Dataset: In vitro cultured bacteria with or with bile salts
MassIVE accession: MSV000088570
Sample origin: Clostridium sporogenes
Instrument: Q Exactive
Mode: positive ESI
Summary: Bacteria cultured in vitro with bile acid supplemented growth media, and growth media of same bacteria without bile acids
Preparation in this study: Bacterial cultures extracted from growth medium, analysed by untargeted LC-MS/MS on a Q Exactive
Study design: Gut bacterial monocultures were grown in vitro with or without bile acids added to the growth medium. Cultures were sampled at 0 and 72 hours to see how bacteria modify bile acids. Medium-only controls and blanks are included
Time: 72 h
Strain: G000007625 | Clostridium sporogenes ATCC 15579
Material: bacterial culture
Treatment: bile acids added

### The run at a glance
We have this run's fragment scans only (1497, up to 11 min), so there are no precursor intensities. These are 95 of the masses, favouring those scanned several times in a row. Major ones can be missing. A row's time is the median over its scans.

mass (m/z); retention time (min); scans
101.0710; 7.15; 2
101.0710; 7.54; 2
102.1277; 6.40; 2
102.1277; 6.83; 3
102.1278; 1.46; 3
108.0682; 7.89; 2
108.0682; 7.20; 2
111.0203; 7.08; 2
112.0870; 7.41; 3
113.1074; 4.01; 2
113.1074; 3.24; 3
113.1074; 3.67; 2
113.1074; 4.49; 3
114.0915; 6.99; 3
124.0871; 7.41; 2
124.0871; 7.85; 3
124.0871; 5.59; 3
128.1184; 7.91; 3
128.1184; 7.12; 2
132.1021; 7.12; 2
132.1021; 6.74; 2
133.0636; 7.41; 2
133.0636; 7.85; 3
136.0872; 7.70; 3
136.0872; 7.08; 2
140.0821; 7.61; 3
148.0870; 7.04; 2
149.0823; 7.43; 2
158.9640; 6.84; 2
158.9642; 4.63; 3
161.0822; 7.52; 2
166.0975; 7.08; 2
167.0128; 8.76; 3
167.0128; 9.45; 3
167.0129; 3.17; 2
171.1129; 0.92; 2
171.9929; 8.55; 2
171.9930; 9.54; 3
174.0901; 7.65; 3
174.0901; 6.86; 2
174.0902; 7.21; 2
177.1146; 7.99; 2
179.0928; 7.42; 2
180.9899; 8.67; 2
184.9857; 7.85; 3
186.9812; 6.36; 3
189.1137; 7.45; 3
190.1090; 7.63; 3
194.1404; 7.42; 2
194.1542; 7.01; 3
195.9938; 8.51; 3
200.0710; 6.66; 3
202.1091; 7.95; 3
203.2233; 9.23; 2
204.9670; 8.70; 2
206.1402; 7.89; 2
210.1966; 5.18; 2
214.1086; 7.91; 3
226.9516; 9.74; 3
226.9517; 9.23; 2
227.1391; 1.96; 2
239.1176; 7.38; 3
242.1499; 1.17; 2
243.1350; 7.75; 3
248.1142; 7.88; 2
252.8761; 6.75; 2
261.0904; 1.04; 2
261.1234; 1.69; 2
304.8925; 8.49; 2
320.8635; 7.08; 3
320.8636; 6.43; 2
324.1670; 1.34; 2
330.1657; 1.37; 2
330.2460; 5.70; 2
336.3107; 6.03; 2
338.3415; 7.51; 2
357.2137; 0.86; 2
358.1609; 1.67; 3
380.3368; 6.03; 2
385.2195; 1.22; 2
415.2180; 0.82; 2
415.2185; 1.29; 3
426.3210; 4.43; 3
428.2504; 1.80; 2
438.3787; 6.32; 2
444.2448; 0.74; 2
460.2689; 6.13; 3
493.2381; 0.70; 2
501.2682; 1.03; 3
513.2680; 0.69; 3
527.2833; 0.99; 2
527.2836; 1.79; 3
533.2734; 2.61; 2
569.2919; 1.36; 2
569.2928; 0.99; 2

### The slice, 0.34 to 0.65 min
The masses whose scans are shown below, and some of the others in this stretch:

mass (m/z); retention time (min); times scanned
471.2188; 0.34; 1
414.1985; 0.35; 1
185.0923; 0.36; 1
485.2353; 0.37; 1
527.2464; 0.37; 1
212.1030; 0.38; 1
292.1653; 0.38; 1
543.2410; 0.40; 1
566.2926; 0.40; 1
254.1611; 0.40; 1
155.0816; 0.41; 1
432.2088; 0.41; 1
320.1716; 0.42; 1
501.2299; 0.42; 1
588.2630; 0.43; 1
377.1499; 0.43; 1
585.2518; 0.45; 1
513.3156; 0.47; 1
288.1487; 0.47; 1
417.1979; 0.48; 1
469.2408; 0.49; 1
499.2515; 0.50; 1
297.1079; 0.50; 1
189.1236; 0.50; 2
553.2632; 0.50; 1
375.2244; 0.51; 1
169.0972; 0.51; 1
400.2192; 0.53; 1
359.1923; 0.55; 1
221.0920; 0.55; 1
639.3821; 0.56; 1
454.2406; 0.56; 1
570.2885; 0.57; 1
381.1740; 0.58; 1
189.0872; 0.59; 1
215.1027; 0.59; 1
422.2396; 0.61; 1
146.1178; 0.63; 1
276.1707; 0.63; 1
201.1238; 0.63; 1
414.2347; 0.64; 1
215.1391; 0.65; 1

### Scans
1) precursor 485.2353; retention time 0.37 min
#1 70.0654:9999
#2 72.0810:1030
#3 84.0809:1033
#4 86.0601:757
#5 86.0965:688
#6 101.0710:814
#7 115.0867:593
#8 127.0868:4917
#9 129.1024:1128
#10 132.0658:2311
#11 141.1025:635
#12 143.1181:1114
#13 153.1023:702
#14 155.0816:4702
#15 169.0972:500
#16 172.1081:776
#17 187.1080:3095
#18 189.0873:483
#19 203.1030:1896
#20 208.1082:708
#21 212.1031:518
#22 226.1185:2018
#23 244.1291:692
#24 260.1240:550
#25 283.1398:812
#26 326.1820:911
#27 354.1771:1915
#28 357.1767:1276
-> C20H33N6O8+; most likely C20H32N6O8 as [M+H]+. No structure assigned. Confidence 0.92.
Fragment ions: 70.0654 C4H8N+ | 72.0810 C4H10N+ | 84.0809 C5H10N+ | 86.0601 C4H8NO+ | 86.0965 C5H12N+ | 101.0710 C4H9N2O+ | 115.0867 C5H11N2O+ | 127.0868 C6H11N2O+ | 129.1024 C6H13N2O+ | 132.0658 C5H10NO3+ | 141.1025 C7H13N2O+ | 143.1181 C7H15N2O+ | 153.1023 C8H13N2O+ | 155.0816 C7H11N2O2+ | 169.0972 C8H13N2O2+ | 172.1081 C7H14N3O2+ | 187.1080 C8H15N2O3+ | 189.0873 C7H13N2O4+ | 203.1030 C8H15N2O4+ | 208.1082 C10H14N3O2+ | 212.1031 C9H14N3O3+ | 226.1185 C10H16N3O3+ | 244.1291 C10H18N3O4+ | 260.1240 C10H18N3O5+ | 354.1771 C15H24N5O5+ (C5H9NO3 lost) | 357.1767 C15H25N4O6+ (C5H8N2O2 lost)

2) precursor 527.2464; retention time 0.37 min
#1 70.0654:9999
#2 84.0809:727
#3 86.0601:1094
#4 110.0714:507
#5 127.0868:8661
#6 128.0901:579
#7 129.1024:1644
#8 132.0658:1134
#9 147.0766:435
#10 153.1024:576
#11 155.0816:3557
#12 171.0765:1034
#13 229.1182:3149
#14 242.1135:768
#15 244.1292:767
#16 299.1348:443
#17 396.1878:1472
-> Ion formula probably C22H35N6O9+. The call may need more than this one scan. Confidence 0.60.
Fragment ions: 70.0654 C4H8N+ | 84.0809 C5H10N+ | 86.0601 C4H8NO+ | 110.0714 C5H8N3+ | 127.0868 C6H11N2O+ | 129.1024 C6H13N2O+ | 132.0658 C5H10NO3+ | 147.0766 C5H11N2O3+ | 153.1024 C8H13N2O+ | 155.0816 C7H11N2O2+ | 171.0765 C7H11N2O3+ | 229.1182 C10H17N2O4+ | 242.1135 C10H16N3O4+ | 244.1292 C10H18N3O4+ | 396.1878 C17H26N5O6+ (C5H9NO3 lost)

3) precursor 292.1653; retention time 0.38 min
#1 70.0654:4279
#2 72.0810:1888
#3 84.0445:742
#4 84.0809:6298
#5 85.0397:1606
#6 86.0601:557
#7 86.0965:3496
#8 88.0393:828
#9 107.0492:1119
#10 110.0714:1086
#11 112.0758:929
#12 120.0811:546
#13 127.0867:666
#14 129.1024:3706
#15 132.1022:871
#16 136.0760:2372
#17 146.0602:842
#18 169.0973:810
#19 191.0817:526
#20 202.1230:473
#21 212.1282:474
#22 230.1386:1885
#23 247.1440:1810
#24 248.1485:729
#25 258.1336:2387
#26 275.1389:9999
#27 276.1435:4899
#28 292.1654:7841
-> The ion is C15H22N3O3+. This ion alone may not settle the call. Confidence 0.94.
Fragment ions: 70.0654 C4H8N+ | 72.0810 C4H10N+ | 84.0445 C4H6NO+ | 84.0809 C5H10N+ | 85.0397 C3H5N2O+ | 86.0601 C4H8NO+ | 86.0965 C5H12N+ | 88.0393 C3H6NO2+ | 107.0492 C7H7O+ (C8H15N3O2 lost) | 110.0714 C5H8N3+ (C10H14O3 lost) | 112.0758 C6H10NO+ (C9H12N2O2 lost) | 120.0811 C8H10N+ (C7H12N2O3 lost) | 127.0867 C6H11N2O+ (C9H11NO2 lost) | 129.1024 C6H13N2O+ (C9H9NO2 lost) | 132.1022 C6H14NO2+ (C9H8N2O lost) | 136.0760 C8H10NO+ (C7H12N2O2 lost) | 146.0602 C9H8NO+ (C6H14N2O2 lost) | 169.0973 C8H13N2O2+ (C7H9NO lost) | 191.0817 C10H11N2O2+ (C5H11NO lost) | 202.1230 C13H16NO+ (C2H6N2O2 lost) | 212.1282 C11H18NO3+ (C4H4N2 lost) | 247.1440 C14H19N2O2+ (CH3NO lost) | 275.1389 C15H19N2O3+ (NH3 lost) | 292.1654 C15H22N3O3+ precursor

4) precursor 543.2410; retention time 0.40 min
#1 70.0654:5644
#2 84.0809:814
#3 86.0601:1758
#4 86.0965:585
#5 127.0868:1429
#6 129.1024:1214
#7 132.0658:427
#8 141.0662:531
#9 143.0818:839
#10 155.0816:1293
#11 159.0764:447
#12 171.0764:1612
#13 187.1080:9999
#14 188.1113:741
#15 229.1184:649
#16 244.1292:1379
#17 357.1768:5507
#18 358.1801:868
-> C22H35N6O10+; most likely C22H34N6O10 as [M+H]+. No structure assigned. Confidence 0.91.
Fragment ions: 70.0654 C4H8N+ | 84.0809 C5H10N+ | 86.0601 C4H8NO+ | 86.0965 C5H12N+ | 127.0868 C6H11N2O+ | 129.1024 C6H13N2O+ | 132.0658 C5H10NO3+ | 141.0662 C6H9N2O2+ | 143.0818 C6H11N2O2+ | 155.0816 C7H11N2O2+ | 159.0764 C6H11N2O3+ | 171.0764 C7H11N2O3+ | 187.1080 C8H15N2O3+ | 229.1184 C10H17N2O4+ | 244.1292 C10H18N3O4+
Possible structures for C22H34N6O10 [M+H]+ (probability): CC(NC(=O)C1CCCN1C(=O)CNC(=O)C1CC(O)CN1C(=O)C(CCC(=O)O)NC(=O)CN)C(=O)O (in silico) (0.19) | something else (0.81)

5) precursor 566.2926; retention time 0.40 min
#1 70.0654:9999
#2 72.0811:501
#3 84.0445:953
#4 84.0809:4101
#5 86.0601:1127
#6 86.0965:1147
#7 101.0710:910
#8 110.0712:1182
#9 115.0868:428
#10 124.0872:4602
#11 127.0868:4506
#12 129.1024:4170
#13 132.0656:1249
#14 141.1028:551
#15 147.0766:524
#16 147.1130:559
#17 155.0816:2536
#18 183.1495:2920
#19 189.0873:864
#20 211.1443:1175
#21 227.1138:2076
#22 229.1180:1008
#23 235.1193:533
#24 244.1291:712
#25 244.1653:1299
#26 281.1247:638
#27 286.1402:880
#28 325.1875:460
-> C25H40N7O8+; most likely C25H39N7O8 as [M+H]+. No structure assigned. A better scan would help confirm this. Confidence 0.90.
Fragment ions: 70.0654 C4H8N+ | 72.0811 C4H10N+ | 84.0445 C4H6NO+ | 84.0809 C5H10N+ | 86.0601 C4H8NO+ | 86.0965 C5H12N+ | 101.0710 C4H9N2O+ | 110.0712 C5H8N3+ | 115.0868 C5H11N2O+ | 124.0872 C6H10N3+ | 127.0868 C6H11N2O+ | 129.1024 C6H13N2O+ | 132.0656 C5H10NO3+ | 141.1028 C7H13N2O+ | 147.0766 C5H11N2O3+ | 147.1130 C6H15N2O2+ | 155.0816 C7H11N2O2+ | 183.1495 C10H19N2O+ | 189.0873 C7H13N2O4+ | 211.1443 C11H19N2O2+ | 229.1180 C10H17N2O4+ | 235.1193 C11H15N4O2+ | 244.1291 C10H18N3O4+ | 244.1653 C11H22N3O3+

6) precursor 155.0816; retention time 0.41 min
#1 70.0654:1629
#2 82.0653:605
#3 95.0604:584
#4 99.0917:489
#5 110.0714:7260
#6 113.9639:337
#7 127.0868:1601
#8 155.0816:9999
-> The ion is C7H11N2O2+. Possibly formed in the source.

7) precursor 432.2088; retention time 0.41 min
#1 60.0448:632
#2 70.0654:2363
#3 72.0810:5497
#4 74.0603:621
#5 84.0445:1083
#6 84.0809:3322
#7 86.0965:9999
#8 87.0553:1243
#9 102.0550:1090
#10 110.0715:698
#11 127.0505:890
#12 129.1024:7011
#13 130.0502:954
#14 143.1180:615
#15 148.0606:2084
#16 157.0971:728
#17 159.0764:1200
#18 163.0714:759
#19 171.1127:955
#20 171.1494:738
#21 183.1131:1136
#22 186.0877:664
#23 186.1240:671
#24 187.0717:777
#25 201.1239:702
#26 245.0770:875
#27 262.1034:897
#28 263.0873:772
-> C17H30N5O8+; most likely C17H29N5O8 as [M+H]+. No structure assigned. A better scan would help confirm this. Confidence 0.93.
Fragment ions: 60.0448 C2H6NO+ | 70.0654 C4H8N+ | 72.0810 C4H10N+ | 74.0603 C3H8NO+ | 84.0445 C4H6NO+ | 84.0809 C5H10N+ | 86.0965 C5H12N+ | 87.0553 C3H7N2O+ | 102.0550 C4H8NO2+ | 110.0715 C5H8N3+ | 127.0505 C5H7N2O2+ | 129.1024 C6H13N2O+ | 130.0502 C5H8NO3+ | 143.1180 C7H15N2O+ | 148.0606 C5H10NO4+ | 157.0971 C7H13N2O2+ | 159.0764 C6H11N2O3+ | 163.0714 C5H11N2O4+ | 171.1127 C8H15N2O2+ | 171.1494 C9H19N2O+ | 183.1131 C9H15N2O2+ | 186.0877 C7H12N3O3+ | 186.1240 C8H16N3O2+ | 187.0717 C7H11N2O4+ | 201.1239 C9H17N2O3+ | 245.0770 C9H13N2O6+ (C8H17N3O2 lost) | 262.1034 C9H16N3O6+ (C8H14N2O2 lost) | 263.0873 C9H15N2O7+ (C8H15N3O lost)

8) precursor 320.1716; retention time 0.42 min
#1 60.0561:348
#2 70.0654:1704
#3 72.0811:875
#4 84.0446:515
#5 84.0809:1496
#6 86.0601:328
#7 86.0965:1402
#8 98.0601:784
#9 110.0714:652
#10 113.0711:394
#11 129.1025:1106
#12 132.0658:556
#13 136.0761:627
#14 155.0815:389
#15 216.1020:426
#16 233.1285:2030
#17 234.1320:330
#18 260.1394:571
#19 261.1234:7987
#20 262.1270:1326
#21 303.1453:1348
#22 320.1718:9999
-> Tentatively N=C(N)NCCCC1NC(=O)C(Cc2ccc(O)cc2)NC1=O or a related isomer (C15H21N5O3, [M+H]+). Confidence 0.66.
Fragment ions: 70.0654 C4H8N+ | 72.0811 C4H10N+ | 84.0446 C4H6NO+ | 84.0809 C5H10N+ | 86.0601 C4H8NO+ | 86.0965 C5H12N+ | 98.0601 C5H8NO+ | 110.0714 C5H8N3+ | 113.0711 C5H9N2O+ | 129.1025 C6H13N2O+ (C9H9N3O2 lost) | 132.0658 C5H10NO3+ (C10H12N4 lost) | 136.0761 C8H10NO+ (C7H12N4O2 lost) | 155.0815 C7H11N2O2+ (C8H11N3O lost) | 216.1020 C13H14NO2+ (C2H8N4O lost) | 233.1285 C13H17N2O2+ (C2H5N3O lost) | 260.1394 C14H18N3O2+ (CH4N2O lost) | 261.1234 C14H17N2O3+ (CH5N3 lost) | 303.1453 C15H19N4O3+ (NH3 lost) | 320.1718 C15H22N5O3+ precursor

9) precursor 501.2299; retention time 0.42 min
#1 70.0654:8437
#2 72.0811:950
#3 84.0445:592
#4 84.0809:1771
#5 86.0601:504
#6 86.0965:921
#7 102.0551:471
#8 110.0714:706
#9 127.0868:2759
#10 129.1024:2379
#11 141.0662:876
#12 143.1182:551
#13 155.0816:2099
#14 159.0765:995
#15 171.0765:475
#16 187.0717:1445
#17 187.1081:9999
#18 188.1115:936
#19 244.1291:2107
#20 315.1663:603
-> C20H33N6O9+; most likely C20H32N6O9 as [M+H]+. No structure assigned. Confidence 0.89.
Fragment ions: 70.0654 C4H8N+ | 72.0811 C4H10N+ | 84.0445 C4H6NO+ | 84.0809 C5H10N+ | 86.0601 C4H8NO+ | 86.0965 C5H12N+ | 102.0551 C4H8NO2+ | 110.0714 C5H8N3+ | 127.0868 C6H11N2O+ | 129.1024 C6H13N2O+ | 141.0662 C6H9N2O2+ | 143.1182 C7H15N2O+ | 155.0816 C7H11N2O2+ | 159.0765 C6H11N2O3+ | 171.0765 C7H11N2O3+ | 187.0717 C7H11N2O4+ | 187.1081 C8H15N2O3+ | 244.1291 C10H18N3O4+

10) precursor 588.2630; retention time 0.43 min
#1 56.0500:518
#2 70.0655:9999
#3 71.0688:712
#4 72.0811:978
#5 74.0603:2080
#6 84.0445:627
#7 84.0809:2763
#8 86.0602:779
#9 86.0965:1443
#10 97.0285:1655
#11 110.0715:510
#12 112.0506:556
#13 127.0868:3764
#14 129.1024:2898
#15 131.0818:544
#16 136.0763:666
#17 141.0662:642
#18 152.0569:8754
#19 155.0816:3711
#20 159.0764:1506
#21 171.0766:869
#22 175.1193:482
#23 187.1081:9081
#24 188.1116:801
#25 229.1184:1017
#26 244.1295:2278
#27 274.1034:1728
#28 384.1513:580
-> Small ions: 171.0766 C7H11N2O3+, 159.0764 C6H11N2O3+, 155.0816 C7H11N2O2+, 141.0662 C6H9N2O2+, 136.0763 C8H10NO+, 131.0818 C5H11N2O2+, 129.1024 C6H13N2O+, 127.0868 C6H11N2O+, 112.0506 C4H6N3O+, 110.0715 C5H8N3+, 97.0285 C5H5O2+, 86.0965 C5H12N+, 86.0602 C4H8NO+, 84.0809 C5H10N+, 84.0445 C4H6NO+, 74.0603 C3H8NO+, 72.0811 C4H10N+, 70.0655 C4H8N+, 56.0500 C3H6N+. Possible markers: 84.0809 (lysine or pipecolate immonium), 70.0655 (proline immonium).

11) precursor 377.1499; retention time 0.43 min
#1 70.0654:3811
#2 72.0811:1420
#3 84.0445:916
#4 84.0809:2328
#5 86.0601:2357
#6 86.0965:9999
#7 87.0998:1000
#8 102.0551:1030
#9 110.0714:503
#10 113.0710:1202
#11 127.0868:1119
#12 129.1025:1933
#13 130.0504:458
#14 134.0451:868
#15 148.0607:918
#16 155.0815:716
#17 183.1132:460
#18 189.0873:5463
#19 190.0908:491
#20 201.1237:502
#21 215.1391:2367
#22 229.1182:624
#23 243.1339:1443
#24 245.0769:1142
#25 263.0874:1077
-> Candidate ion formulas, none certain: C22H21N2O4+, score 0.54. If right, neutral C22H20N2O4, [M+H]+. Assuming C22H21N2O4+: assigned ions: 189.0873 C7H13N2O4+, 155.0815 C7H11N2O2+, 148.0607 C5H10NO4+, 134.0451 C4H8NO4+, 130.0504 C5H8NO3+, 129.1025 C6H13N2O+, 127.0868 C6H11N2O+, 113.0710 C5H9N2O+, 102.0551 C4H8NO2+, 86.0965 C5H12N+, 86.0601 C4H8NO+, 84.0809 C5H10N+, 84.0445 C4H6NO+, 72.0811 C4H10N+, 70.0654 C4H8N+.

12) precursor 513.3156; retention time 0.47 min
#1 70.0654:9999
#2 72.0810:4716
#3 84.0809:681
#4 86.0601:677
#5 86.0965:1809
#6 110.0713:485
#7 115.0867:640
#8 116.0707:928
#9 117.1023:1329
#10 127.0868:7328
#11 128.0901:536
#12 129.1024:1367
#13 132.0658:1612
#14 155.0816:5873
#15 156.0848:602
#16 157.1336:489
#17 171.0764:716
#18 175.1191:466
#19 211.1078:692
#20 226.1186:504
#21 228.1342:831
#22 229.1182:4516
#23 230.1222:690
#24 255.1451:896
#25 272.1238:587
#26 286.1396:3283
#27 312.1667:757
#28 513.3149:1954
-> Small ions: 171.0764 C7H11N2O3+, 155.0816 C7H11N2O2+, 132.0658 C5H10NO3+, 129.1024 C6H13N2O+, 127.0868 C6H11N2O+, 117.1023 C5H13N2O+, 116.0707 C5H10NO2+, 115.0867 C5H11N2O+, 86.0965 C5H12N+, 86.0601 C4H8NO+, 84.0809 C5H10N+, 72.0810 C4H10N+, 70.0654 C4H8N+. Possible markers: 86.0965 (leucine or isoleucine immonium), 70.0654 (proline immonium).

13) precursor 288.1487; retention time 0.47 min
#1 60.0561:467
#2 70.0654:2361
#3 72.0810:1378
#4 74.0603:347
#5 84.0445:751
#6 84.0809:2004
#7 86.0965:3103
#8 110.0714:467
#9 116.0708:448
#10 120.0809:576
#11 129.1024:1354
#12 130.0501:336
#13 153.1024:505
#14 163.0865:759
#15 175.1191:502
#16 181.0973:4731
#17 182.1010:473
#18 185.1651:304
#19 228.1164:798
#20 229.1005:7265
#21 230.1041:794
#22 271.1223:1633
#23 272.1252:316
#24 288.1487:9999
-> C11H22N5O2S+; most likely C11H21N5O2S as [M+H]+. No structure assigned. Confidence 0.88.
Fragment ions: 70.0654 C4H8N+ | 72.0810 C4H10N+ | 74.0603 C3H8NO+ | 84.0445 C4H6NO+ | 84.0809 C5H10N+ | 86.0965 C5H12N+ | 110.0714 C5H8N3+ (C6H14N2O2S lost) | 116.0708 C5H10NO2+ (C6H12N4S lost) | 120.0809 C8H10N+ (C3H12N4O2S lost) | 129.1024 C6H13N2O+ (C5H9N3OS lost) | 153.1024 C8H13N2O+ (C3H9N3OS lost) | 163.0865 C9H11N2O+ | 175.1191 C6H15N4O2+ (C5H7NS lost) | 181.0973 C9H13N2O2+ (C2H9N3S lost) | 185.1651 C10H21N2O+ (CHN3OS lost) | 228.1164 C10H18N3OS+ (CH4N2O lost) | 229.1005 C10H17N2O2S+ (CH5N3 lost) | 271.1223 C11H19N4O2S+ (NH3 lost) | 288.1487 C11H22N5O2S+ precursor
Possible structures for C11H21N5O2S [M+H]+ (probability): CSCCC1NC(=O)C(CCCNC(=N)N)NC1=O (in silico) (0.19) | something else (0.81)

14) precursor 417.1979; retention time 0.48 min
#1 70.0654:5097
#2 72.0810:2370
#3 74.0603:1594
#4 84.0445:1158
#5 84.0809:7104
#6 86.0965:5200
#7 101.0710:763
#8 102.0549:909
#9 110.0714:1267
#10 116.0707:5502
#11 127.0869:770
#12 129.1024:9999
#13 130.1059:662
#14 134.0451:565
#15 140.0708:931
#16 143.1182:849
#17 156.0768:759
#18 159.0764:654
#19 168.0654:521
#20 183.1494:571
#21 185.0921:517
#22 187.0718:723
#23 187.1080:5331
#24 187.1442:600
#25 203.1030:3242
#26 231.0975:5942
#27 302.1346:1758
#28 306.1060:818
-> Ion formula probably C17H29N4O8+. Confidence 0.66.
Fragment ions: 70.0654 C4H8N+ | 72.0810 C4H10N+ | 74.0603 C3H8NO+ | 84.0445 C4H6NO+ | 84.0809 C5H10N+ | 86.0965 C5H12N+ | 101.0710 C4H9N2O+ | 102.0549 C4H8NO2+ | 110.0714 C5H8N3+ | 116.0707 C5H10NO2+ | 127.0869 C6H11N2O+ | 129.1024 C6H13N2O+ | 134.0451 C4H8NO4+ | 140.0708 C7H10NO2+ | 143.1182 C7H15N2O+ | 156.0768 C6H10N3O2+ | 159.0764 C6H11N2O3+ | 168.0654 C8H10NO3+ | 183.1494 C10H19N2O+ | 185.0921 C8H13N2O3+ | 187.0718 C7H11N2O4+ | 187.1080 C8H15N2O3+ | 187.1442 C9H19N2O2+ | 203.1030 C8H15N2O4+ | 231.0975 C9H15N2O5+ (C8H14N2O3 lost) | 302.1346 C12H20N3O6+ (C5H9NO2 lost)
Possible structures for C17H28N4O8 [M+H]+ (probability): CC(NC(=O)C(CCC(=O)O)NC(=O)C(N)C(C)O)C(=O)N1CCCC1C(=O)O (in silico) (0.05) | CC(NC(=O)C(NC(=O)C(N)CCC(=O)O)C(C)O)C(=O)N1CCCC1C(=O)O (in silico) (0.03) | NCCCCC(N)C(=O)NC(CC(C(=O)O)C(=O)O)C(=O)N1CCCC1C(=O)O (in silico) (0.03) | something else (0.89)

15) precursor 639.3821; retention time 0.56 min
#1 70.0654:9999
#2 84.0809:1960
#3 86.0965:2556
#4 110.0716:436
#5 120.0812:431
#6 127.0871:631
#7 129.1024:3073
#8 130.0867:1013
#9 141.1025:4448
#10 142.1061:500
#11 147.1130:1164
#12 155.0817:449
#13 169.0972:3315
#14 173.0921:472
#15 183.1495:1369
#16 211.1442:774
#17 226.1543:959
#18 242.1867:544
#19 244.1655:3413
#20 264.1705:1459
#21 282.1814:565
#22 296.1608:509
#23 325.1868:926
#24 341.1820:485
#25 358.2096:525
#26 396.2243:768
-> Tentatively CC(C)CC(NC(=O)C1CCCN1C(=O)C(C)N)C(=O)NC(CC(N)=O)C(=O)N1CCCC1C(=O)NC(CCCCN)C(=O)O or a related isomer (C29H50N8O8, [M+H]+). Confidence 0.52. Likely class: Peptidomimetics.
Fragment ions: 70.0654 C4H8N+ | 84.0809 C5H10N+ | 86.0965 C5H12N+ | 110.0716 C5H8N3+ | 120.0812 C8H10N+ | 127.0871 C6H11N2O+ | 129.1024 C6H13N2O+ | 130.0867 C6H12NO2+ | 141.1025 C7H13N2O+ | 147.1130 C6H15N2O2+ | 155.0817 C7H11N2O2+ | 169.0972 C8H13N2O2+ | 173.0921 C7H13N2O3+ | 183.1495 C10H19N2O+ | 211.1442 C11H19N2O2+ | 226.1543 C11H20N3O2+ | 242.1867 C12H24N3O2+ | 244.1655 C11H22N3O3+ | 264.1705 C14H22N3O2+ | 282.1814 C14H24N3O3+ | 358.2096 C15H28N5O5+ | 396.2243 C18H30N5O5+
Possible structures for C29H50N8O8 [M+H]+ (probability): CC(C)CC(NC(=O)C1CCCN1C(=O)C(C)N)C(=O)NC(CC(N)=O)C(=O)N1CCCC1C(=O)NC(CCCCN)C(=O)O (0.35) | something else (0.65)

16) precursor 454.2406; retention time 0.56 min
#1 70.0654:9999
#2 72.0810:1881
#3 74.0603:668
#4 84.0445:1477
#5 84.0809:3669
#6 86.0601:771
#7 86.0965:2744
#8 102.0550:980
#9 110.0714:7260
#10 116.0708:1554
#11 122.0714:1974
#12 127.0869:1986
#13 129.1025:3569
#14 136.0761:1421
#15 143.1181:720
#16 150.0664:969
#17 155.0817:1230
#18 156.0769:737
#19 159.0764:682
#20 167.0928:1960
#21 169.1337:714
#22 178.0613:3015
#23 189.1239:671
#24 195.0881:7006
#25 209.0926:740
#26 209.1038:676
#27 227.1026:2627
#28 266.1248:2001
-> Small ions: 169.1337 C9H17N2O+, 159.0764 C6H11N2O3+, 156.0769 C6H10N3O2+, 155.0817 C7H11N2O2+, 143.1181 C7H15N2O+, 136.0761 C8H10NO+, 129.1025 C6H13N2O+, 127.0869 C6H11N2O+, 122.0714 C6H8N3+, 116.0708 C5H10NO2+, 110.0714 C5H8N3+, 102.0550 C4H8NO2+, 86.0965 C5H12N+, 86.0601 C4H8NO+, 84.0809 C5H10N+, 84.0445 C4H6NO+, 74.0603 C3H8NO+, 72.0810 C4H10N+, 70.0654 C4H8N+. Possible markers: 110.0714 (histidine immonium), 86.0965 (leucine or isoleucine immonium), 84.0809 (lysine or pipecolate immonium).

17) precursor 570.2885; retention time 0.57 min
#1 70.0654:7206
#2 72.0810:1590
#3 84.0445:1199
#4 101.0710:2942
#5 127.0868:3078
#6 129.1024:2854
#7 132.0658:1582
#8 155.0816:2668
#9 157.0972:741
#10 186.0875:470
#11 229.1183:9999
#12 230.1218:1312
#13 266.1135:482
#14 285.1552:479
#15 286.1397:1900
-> Small ions: 157.0972 C7H13N2O2+, 155.0816 C7H11N2O2+, 132.0658 C5H10NO3+, 129.1024 C6H13N2O+, 127.0868 C6H11N2O+, 101.0710 C4H9N2O+, 84.0445 C4H6NO+, 72.0810 C4H10N+, 70.0654 C4H8N+. Possible markers: 70.0654 (proline immonium).

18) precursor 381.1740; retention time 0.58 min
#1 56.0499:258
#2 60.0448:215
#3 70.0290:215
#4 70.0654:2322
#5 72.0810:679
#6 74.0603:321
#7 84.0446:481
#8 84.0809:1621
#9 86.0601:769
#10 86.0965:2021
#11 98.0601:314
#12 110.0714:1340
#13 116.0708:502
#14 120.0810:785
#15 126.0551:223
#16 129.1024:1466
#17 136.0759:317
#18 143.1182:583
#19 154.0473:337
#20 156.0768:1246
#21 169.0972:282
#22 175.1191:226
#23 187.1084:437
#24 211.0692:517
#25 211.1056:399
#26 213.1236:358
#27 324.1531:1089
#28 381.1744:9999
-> C15H26N4NaO6+; most likely C15H26N4O6 as [M+Na]+. No structure assigned. Confidence 0.88. Likely class: Carboxylic acids and derivatives. This ion alone may not settle the call.
Fragment ions: 56.0499 C3H6N+ | 60.0448 C2H6NO+ | 70.0290 C3H4NO+ | 70.0654 C4H8N+ | 72.0810 C4H10N+ | 74.0603 C3H8NO+ | 84.0446 C4H6NO+ | 84.0809 C5H10N+ | 86.0601 C4H8NO+ | 86.0965 C5H12N+ | 98.0601 C5H8NO+ | 110.0714 C5H8N3+ | 116.0708 C5H10NO2+ | 120.0810 C8H10N+ | 126.0551 C6H8NO2+ | 129.1024 C6H13N2O+ | 136.0759 C8H10NO+ | 143.1182 C7H15N2O+ | 154.0473 C5H9NNaO3+ | 156.0768 C6H10N3O2+ | 169.0972 C8H13N2O2+ | 175.1191 C6H15N4O2+ | 187.1084 C8H15N2O3+ (C7H11N2NaO3 lost) | 211.0692 C7H12N2NaO4+ (C8H14N2O2 lost) | 211.1056 C8H16N2NaO3+ (C7H10N2O3 lost) | 213.1236 C10H17N2O3+ (C5H9N2NaO3 lost) | 324.1531 C13H23N3NaO5+ (C2H3NO lost) | 381.1744 C15H26N4NaO6+ precursor

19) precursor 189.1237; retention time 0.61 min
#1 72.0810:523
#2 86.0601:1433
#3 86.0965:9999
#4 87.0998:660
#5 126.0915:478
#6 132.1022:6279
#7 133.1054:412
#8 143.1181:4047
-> C8H17N2O3+; most likely C8H16N2O3 as [M+H]+. No structure assigned. Confidence 0.95.
Fragment ions: 72.0810 C4H10N+ (C4H7NO3 lost) | 86.0601 C4H8NO+ (C4H9NO2 lost) | 86.0965 C5H12N+ (C3H5NO3 lost) | 126.0915 C7H12NO+ (CH5NO2 lost) | 132.1022 C6H14NO2+ (C2H3NO lost) | 143.1181 C7H15N2O+ (CH2O2 lost)
Possible structures for C8H16N2O3 [M+H]+ (probability): Gly-Ile, CCC(C)C(NC(=O)CN)C(=O)O (0.15) | Gly-Leu, CC(C)CC(NC(=O)CN)C(=O)O (0.12) | something else (0.73)

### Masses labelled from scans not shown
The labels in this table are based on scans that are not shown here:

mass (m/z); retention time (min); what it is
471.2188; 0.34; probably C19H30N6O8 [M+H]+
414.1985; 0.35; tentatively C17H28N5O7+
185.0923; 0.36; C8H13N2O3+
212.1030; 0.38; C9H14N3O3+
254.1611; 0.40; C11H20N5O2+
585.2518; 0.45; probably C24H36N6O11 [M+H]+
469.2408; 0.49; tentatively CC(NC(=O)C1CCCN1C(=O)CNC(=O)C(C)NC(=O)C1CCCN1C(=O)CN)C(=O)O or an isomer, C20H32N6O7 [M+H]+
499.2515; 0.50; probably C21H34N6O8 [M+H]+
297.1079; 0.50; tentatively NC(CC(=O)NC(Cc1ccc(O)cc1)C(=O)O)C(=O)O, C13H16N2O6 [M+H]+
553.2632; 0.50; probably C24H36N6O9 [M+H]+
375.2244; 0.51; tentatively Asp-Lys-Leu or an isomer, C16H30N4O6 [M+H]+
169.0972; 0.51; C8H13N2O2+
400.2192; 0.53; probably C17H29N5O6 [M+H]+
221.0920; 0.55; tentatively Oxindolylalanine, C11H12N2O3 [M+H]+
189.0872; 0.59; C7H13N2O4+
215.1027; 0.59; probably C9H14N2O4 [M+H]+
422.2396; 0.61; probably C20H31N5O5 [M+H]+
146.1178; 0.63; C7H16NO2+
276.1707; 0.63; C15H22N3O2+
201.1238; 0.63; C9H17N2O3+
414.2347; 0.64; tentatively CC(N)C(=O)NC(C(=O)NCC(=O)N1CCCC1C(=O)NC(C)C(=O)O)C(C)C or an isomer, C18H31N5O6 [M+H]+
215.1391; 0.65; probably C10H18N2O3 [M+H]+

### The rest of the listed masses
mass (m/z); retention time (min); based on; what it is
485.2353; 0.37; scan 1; probably C20H32N6O8 [M+H]+
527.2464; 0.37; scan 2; tentatively C22H35N6O9+
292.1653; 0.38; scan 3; probably C15H22N3O3+
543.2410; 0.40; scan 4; probably C22H34N6O10 [M+H]+
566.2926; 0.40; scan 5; probably C25H39N7O8 [M+H]+
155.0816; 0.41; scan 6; probably C7H11N2O2+
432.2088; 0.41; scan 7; probably C17H29N5O8 [M+H]+
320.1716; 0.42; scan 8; tentatively N=C(N)NCCCC1NC(=O)C(Cc2ccc(O)cc2)NC1=O or an isomer, C15H21N5O3 [M+H]+
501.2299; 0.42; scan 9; probably C20H32N6O9 [M+H]+
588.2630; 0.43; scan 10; unassigned
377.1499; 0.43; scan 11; unassigned
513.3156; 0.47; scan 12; unassigned
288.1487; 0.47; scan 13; probably C11H21N5O2S [M+H]+
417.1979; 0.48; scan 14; tentatively C17H29N4O8+
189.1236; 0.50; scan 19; probably C8H16N2O3 [M+H]+
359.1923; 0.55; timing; probably [M+H]+ of the molecule that gives 381.1740 (C15H26N4O6)
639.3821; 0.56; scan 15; tentatively CC(C)CC(NC(=O)C1CCCN1C(=O)C(C)N)C(=O)NC(CC(N)=O)C(=O)N1CCCC1C(=O)NC(CCCCN)C(=O)O or an isomer, C29H50N8O8 [M+H]+
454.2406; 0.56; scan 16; unassigned
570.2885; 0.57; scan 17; unassigned
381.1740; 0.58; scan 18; probably C15H26N4O6 [M+Na]+

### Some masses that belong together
- At 0.58 min, 2 masses probably come from one molecule, C15H26N4O6: 381.1740 [M+Na]+ and 359.1923 [M+H]+.